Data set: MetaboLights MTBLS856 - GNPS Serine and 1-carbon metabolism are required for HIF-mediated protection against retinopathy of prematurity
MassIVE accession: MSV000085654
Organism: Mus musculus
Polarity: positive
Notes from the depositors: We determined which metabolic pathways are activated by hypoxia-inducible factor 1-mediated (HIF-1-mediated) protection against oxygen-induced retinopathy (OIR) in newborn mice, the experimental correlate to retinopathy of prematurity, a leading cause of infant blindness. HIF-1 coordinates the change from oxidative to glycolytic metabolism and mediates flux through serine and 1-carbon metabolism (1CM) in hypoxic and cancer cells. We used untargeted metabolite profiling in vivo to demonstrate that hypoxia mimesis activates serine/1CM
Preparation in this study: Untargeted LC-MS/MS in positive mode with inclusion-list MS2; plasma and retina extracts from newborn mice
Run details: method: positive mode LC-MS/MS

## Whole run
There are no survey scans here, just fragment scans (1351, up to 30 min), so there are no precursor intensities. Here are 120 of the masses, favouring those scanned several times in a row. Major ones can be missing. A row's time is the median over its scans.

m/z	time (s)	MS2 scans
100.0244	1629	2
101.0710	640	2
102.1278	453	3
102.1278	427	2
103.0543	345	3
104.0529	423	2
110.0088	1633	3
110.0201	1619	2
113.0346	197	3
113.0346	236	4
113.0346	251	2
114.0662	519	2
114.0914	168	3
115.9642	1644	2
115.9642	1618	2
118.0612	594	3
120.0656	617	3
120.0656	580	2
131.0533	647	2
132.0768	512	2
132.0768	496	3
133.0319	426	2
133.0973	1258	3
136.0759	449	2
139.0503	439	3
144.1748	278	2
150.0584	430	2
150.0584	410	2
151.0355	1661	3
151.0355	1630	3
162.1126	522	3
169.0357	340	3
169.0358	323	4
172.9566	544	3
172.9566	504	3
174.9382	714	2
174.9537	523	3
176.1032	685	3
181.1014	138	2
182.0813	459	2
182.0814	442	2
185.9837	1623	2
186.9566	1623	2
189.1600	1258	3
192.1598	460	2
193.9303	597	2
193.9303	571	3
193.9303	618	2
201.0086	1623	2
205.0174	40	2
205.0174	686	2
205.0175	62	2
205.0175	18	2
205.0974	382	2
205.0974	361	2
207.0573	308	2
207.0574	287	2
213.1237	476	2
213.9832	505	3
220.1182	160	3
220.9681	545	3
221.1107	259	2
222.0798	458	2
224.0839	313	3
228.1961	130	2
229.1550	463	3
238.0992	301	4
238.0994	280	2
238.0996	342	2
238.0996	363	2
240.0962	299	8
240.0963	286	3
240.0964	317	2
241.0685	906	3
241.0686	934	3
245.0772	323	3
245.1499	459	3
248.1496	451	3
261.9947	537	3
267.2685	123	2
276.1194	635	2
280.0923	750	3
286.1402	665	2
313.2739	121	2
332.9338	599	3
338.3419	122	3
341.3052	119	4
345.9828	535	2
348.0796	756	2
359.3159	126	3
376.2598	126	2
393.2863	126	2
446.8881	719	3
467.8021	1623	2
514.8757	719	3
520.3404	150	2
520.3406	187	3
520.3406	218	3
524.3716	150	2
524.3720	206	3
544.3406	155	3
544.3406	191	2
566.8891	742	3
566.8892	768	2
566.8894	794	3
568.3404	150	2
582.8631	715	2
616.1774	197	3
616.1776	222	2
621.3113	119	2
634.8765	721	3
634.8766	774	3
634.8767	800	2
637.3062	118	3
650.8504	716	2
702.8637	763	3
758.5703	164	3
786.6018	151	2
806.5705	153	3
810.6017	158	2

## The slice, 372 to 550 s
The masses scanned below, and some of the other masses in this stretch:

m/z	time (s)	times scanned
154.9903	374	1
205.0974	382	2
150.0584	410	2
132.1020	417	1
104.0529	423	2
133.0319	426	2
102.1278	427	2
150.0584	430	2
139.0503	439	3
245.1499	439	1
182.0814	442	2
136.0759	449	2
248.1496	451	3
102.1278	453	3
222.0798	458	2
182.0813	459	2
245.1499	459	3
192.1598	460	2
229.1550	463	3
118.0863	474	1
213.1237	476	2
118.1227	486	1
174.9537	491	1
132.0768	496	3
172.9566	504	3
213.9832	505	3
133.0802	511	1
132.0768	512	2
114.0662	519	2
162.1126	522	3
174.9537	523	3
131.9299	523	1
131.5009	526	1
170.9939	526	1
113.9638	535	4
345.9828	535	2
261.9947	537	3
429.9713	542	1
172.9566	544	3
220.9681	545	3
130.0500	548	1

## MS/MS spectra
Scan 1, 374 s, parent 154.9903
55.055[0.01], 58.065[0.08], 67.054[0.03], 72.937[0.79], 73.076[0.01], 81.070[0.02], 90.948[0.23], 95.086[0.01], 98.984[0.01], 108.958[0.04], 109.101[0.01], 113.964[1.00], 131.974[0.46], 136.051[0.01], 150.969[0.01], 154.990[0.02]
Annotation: Likely inorganic or metal-containing ion.

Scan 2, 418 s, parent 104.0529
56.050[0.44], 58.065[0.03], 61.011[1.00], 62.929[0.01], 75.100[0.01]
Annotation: Composition C4H10NS+; not identified further. May be an in-source fragment.
Fragment ions:
56.050 C3H6N+
61.011 C2H5S+

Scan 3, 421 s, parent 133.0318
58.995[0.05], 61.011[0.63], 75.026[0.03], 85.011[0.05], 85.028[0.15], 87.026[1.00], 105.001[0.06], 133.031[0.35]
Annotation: Ion C5H9O2S+, likely [M+H]+ of C5H8O2S; structure open. Class: Lactones.
Structure candidates for C5H8O2S [M+H]+, most likely first:
3-methylsulfanyloxolan-2-one, CSC1CCOC1=O, p=42%
other, p=58%
Fragment ions:
58.995 C2H3S+
61.011 C2H5S+
85.011 C4H5S+
85.028 C4H5O2+
87.026 C4H7S+
105.001 C3H5O2S+
133.031 C5H9O2S+ (precursor)

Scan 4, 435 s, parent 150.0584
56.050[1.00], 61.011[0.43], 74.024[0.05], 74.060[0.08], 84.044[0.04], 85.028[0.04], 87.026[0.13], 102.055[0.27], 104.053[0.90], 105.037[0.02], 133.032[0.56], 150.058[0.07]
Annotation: Methionine, C5H11NO2S, [M+H]+, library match (level 2). SMILES CSCCC(N)C(=O)O No standard was run, so an isomer is possible. Belongs to Organic acids and derivatives > Carboxylic acids and derivatives.
Fragment ions:
56.050 C3H6N+
61.011 C2H5S+
74.024 C2H4NO2+
74.060 C3H8NO+
84.044 C4H6NO+
85.028 C4H5O2+
87.026 C4H7S+
102.055 C4H8NO2+
104.053 C4H10NS+
105.037 C4H9OS+
133.032 C5H9O2S+
150.058 C5H12NO2S+ (precursor)

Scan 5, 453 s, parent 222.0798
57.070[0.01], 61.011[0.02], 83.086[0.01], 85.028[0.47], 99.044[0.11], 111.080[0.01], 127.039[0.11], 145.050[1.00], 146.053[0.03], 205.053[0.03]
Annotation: Formula C8H15NO4S ([M+H]+), rings plus double bonds: 2. No structure assigned.
Fragment ions:
85.028 C4H5O2+
99.044 C5H7O2+
127.039 C6H7O3+
145.050 C6H9O4+

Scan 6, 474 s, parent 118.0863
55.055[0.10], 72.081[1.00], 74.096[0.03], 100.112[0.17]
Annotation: Composition C5H12NO2+; not identified further. Class: Carboxylic acids and derivatives.
Fragment ions:
55.055 C4H7+
72.081 C4H10N+

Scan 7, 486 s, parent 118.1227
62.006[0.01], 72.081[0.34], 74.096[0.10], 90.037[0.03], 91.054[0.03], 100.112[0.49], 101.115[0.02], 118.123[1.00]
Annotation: Ion C6H16NO+, likely [M+H]+ of C6H15NO; structure open.
Structure candidates for C6H15NO [M+H]+, most likely first:
N,N-Diethylethanolamine, CCN(CC)CCO, p=36%
3-(ethylamino)butan-2-ol, CCNC(C)C(C)O, p=7%
other, p=57%
Fragment ions:
72.081 C4H10N+
74.096 C4H12N+
100.112 C6H14N+
118.123 C6H16NO+ (precursor)

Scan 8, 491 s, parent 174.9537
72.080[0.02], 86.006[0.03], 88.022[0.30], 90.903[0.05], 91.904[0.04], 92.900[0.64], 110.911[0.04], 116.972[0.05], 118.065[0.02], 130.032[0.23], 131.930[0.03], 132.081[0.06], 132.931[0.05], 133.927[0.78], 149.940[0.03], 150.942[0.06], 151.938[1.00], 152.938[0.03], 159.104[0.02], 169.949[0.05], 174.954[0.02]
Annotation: Likely inorganic or metal-containing ion.

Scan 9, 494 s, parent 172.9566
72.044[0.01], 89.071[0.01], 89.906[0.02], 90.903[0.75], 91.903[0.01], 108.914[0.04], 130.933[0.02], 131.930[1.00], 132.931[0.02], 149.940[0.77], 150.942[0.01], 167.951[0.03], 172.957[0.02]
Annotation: Likely inorganic or metal-containing ion.

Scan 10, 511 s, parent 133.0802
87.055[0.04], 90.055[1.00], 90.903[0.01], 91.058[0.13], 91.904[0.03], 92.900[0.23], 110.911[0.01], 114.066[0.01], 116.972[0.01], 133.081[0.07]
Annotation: Ion C4H10N3O2+, likely [M+H]+ of C4H9N3O2; structure open. Class: Carboxylic acids and derivatives. The selected precursor is its M+1 isotope peak.

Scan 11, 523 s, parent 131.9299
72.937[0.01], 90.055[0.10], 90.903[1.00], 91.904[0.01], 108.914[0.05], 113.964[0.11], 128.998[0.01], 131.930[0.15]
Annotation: Likely inorganic or metal-containing ion.

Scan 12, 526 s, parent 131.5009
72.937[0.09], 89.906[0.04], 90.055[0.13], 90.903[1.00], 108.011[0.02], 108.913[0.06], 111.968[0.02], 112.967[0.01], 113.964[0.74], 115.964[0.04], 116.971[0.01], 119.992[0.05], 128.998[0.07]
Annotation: Likely inorganic or metal-containing ion.

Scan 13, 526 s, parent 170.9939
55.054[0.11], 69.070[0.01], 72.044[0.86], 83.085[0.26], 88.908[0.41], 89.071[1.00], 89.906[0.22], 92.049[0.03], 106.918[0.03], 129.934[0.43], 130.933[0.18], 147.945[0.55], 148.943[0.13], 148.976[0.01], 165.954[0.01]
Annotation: No confident match or formula.

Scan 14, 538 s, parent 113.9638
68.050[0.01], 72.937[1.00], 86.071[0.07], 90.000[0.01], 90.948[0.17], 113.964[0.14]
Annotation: Likely inorganic or metal-containing ion.

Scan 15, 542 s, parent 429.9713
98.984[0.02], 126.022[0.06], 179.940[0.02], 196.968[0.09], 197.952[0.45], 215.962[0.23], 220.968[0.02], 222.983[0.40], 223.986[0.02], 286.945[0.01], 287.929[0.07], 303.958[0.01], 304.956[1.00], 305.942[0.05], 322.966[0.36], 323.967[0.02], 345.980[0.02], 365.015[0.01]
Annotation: Likely inorganic or metal-containing ion.

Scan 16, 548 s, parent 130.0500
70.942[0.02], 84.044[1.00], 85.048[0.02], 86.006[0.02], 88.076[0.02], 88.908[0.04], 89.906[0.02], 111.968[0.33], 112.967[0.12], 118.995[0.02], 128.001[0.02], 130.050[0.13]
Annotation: Ion C5H8NO3+, likely [M+H]+ of C5H7NO3; structure open.
Structure candidates for C5H7NO3 [M+H]+, most likely first:
Pyroglutamic acid, O=C1CCC(C(=O)O)N1, p=45%
other, p=55%
Fragment ions:
84.044 C4H6NO+
130.050 C5H8NO3+ (precursor)

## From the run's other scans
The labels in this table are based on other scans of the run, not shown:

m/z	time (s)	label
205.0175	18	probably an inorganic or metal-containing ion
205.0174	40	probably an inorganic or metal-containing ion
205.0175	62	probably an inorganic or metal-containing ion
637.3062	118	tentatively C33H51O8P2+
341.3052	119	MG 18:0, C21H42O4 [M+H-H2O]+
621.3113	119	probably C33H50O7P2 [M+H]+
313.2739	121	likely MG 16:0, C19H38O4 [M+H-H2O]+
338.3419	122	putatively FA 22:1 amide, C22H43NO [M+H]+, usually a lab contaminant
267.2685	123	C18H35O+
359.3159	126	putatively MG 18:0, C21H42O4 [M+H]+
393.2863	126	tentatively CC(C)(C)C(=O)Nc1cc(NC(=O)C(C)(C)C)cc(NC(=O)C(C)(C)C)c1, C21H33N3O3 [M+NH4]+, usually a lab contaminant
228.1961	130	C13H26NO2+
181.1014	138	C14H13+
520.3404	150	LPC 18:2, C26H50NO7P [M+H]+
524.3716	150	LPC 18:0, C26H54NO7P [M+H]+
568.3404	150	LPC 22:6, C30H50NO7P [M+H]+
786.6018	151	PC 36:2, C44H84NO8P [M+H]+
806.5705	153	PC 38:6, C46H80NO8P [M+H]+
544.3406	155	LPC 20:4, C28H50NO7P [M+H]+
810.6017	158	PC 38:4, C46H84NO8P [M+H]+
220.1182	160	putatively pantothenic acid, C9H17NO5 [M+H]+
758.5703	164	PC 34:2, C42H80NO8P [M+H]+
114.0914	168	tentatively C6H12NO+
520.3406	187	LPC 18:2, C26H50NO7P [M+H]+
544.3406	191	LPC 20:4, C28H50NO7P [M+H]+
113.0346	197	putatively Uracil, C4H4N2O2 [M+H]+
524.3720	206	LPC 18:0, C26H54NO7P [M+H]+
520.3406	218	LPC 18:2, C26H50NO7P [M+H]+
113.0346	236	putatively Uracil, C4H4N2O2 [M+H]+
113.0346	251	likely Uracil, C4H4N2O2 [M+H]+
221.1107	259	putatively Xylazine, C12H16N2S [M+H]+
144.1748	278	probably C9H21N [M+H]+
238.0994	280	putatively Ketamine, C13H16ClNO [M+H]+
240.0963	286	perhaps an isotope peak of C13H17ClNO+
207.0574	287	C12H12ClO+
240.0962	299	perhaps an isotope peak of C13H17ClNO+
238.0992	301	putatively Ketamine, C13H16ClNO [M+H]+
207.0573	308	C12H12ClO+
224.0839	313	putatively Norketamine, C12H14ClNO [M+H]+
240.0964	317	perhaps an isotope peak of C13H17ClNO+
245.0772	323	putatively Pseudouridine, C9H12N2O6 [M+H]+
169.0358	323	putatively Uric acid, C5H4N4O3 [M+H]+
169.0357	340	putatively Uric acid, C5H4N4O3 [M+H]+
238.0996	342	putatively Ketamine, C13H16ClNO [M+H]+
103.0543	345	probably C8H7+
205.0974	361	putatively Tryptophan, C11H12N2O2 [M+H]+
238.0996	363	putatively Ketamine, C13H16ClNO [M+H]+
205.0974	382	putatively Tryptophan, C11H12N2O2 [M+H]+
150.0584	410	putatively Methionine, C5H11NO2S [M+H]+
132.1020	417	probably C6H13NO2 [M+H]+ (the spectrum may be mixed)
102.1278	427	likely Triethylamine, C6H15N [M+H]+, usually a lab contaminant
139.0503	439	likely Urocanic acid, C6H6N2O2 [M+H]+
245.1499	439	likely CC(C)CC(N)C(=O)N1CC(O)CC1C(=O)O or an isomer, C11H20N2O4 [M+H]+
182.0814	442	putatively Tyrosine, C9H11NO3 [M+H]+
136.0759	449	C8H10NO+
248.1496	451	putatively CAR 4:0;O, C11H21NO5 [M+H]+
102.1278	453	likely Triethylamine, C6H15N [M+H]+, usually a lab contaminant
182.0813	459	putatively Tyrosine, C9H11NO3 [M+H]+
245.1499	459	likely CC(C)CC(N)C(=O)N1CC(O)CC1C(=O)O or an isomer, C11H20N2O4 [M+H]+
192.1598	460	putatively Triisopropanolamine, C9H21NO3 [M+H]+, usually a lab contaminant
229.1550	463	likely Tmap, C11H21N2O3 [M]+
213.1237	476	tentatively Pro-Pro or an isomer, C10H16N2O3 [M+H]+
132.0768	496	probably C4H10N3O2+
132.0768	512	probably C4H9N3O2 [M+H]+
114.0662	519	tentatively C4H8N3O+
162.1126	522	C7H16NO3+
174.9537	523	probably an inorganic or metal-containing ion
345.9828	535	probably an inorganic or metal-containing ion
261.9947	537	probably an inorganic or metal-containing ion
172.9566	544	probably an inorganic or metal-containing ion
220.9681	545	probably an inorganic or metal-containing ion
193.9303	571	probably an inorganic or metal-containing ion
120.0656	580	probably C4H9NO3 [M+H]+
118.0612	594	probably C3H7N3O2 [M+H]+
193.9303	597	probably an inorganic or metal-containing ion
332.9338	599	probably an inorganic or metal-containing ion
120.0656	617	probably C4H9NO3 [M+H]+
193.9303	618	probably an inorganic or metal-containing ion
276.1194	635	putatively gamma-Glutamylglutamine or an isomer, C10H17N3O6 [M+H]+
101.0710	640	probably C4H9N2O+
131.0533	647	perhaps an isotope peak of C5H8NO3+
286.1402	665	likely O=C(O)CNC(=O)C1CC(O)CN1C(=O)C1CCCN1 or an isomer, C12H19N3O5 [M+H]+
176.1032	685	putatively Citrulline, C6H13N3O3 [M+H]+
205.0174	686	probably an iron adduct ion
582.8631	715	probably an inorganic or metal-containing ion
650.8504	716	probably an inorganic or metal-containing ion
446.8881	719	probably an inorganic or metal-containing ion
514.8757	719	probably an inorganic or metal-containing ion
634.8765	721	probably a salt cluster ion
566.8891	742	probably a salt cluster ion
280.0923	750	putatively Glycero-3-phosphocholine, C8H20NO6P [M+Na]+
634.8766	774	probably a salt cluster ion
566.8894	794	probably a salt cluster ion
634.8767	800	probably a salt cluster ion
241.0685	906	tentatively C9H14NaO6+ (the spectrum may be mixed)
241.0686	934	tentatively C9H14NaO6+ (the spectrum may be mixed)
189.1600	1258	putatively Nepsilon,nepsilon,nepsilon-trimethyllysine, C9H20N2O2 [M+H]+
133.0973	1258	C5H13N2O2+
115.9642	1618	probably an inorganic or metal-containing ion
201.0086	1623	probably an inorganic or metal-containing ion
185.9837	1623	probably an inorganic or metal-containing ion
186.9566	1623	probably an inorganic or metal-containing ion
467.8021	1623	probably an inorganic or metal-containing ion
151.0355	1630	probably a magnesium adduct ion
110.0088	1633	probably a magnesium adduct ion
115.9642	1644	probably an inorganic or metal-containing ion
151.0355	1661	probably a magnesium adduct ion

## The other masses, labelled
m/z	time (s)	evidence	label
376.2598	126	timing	probably [M+H]+ of the molecule that gives 393.2863 (C21H33N3O3), usually a lab contaminant
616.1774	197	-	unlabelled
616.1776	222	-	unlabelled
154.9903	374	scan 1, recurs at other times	probably an inorganic or metal-containing ion (perhaps background, or a peak's tail)
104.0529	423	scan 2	C4H10NS+
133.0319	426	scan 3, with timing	probably [M+H-NH3]+ of the molecule that gives 150.0584 (putatively Methionine)
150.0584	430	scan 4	putatively Methionine, C5H11NO2S [M+H]+
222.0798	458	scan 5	probably C8H15NO4S [M+H]+
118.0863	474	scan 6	C5H12NO2+
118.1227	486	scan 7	probably C6H15NO [M+H]+
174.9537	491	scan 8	probably an inorganic or metal-containing ion
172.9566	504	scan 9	probably an inorganic or metal-containing ion
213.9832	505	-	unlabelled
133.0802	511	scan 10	perhaps an isotope peak of C4H10N3O2+
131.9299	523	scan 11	probably an inorganic or metal-containing ion
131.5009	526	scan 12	probably an inorganic or metal-containing ion
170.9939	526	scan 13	unlabelled
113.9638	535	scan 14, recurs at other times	probably an inorganic or metal-containing ion (perhaps background, or a peak's tail)
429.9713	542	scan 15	probably an inorganic or metal-containing ion
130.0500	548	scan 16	probably C5H7NO3 [M+H]+
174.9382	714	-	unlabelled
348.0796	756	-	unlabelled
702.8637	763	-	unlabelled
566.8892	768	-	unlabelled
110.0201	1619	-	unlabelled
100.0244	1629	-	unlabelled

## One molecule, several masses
- At 126 s, 2 masses probably come from one molecule, tentatively CC(C)(C)C(=O)Nc1cc(NC(=O)C(C)(C)C)cc(NC(=O)C(C)(C)C)c1 (C21H33N3O3), usually a lab contaminant: 393.2863 [M+NH4]+ and 376.2598 [M+H]+.
- At 430 s, 2 masses probably come from one molecule, putatively Methionine (C5H11NO2S): 150.0584 [M+H]+ and 133.0319 [M+H-NH3]+.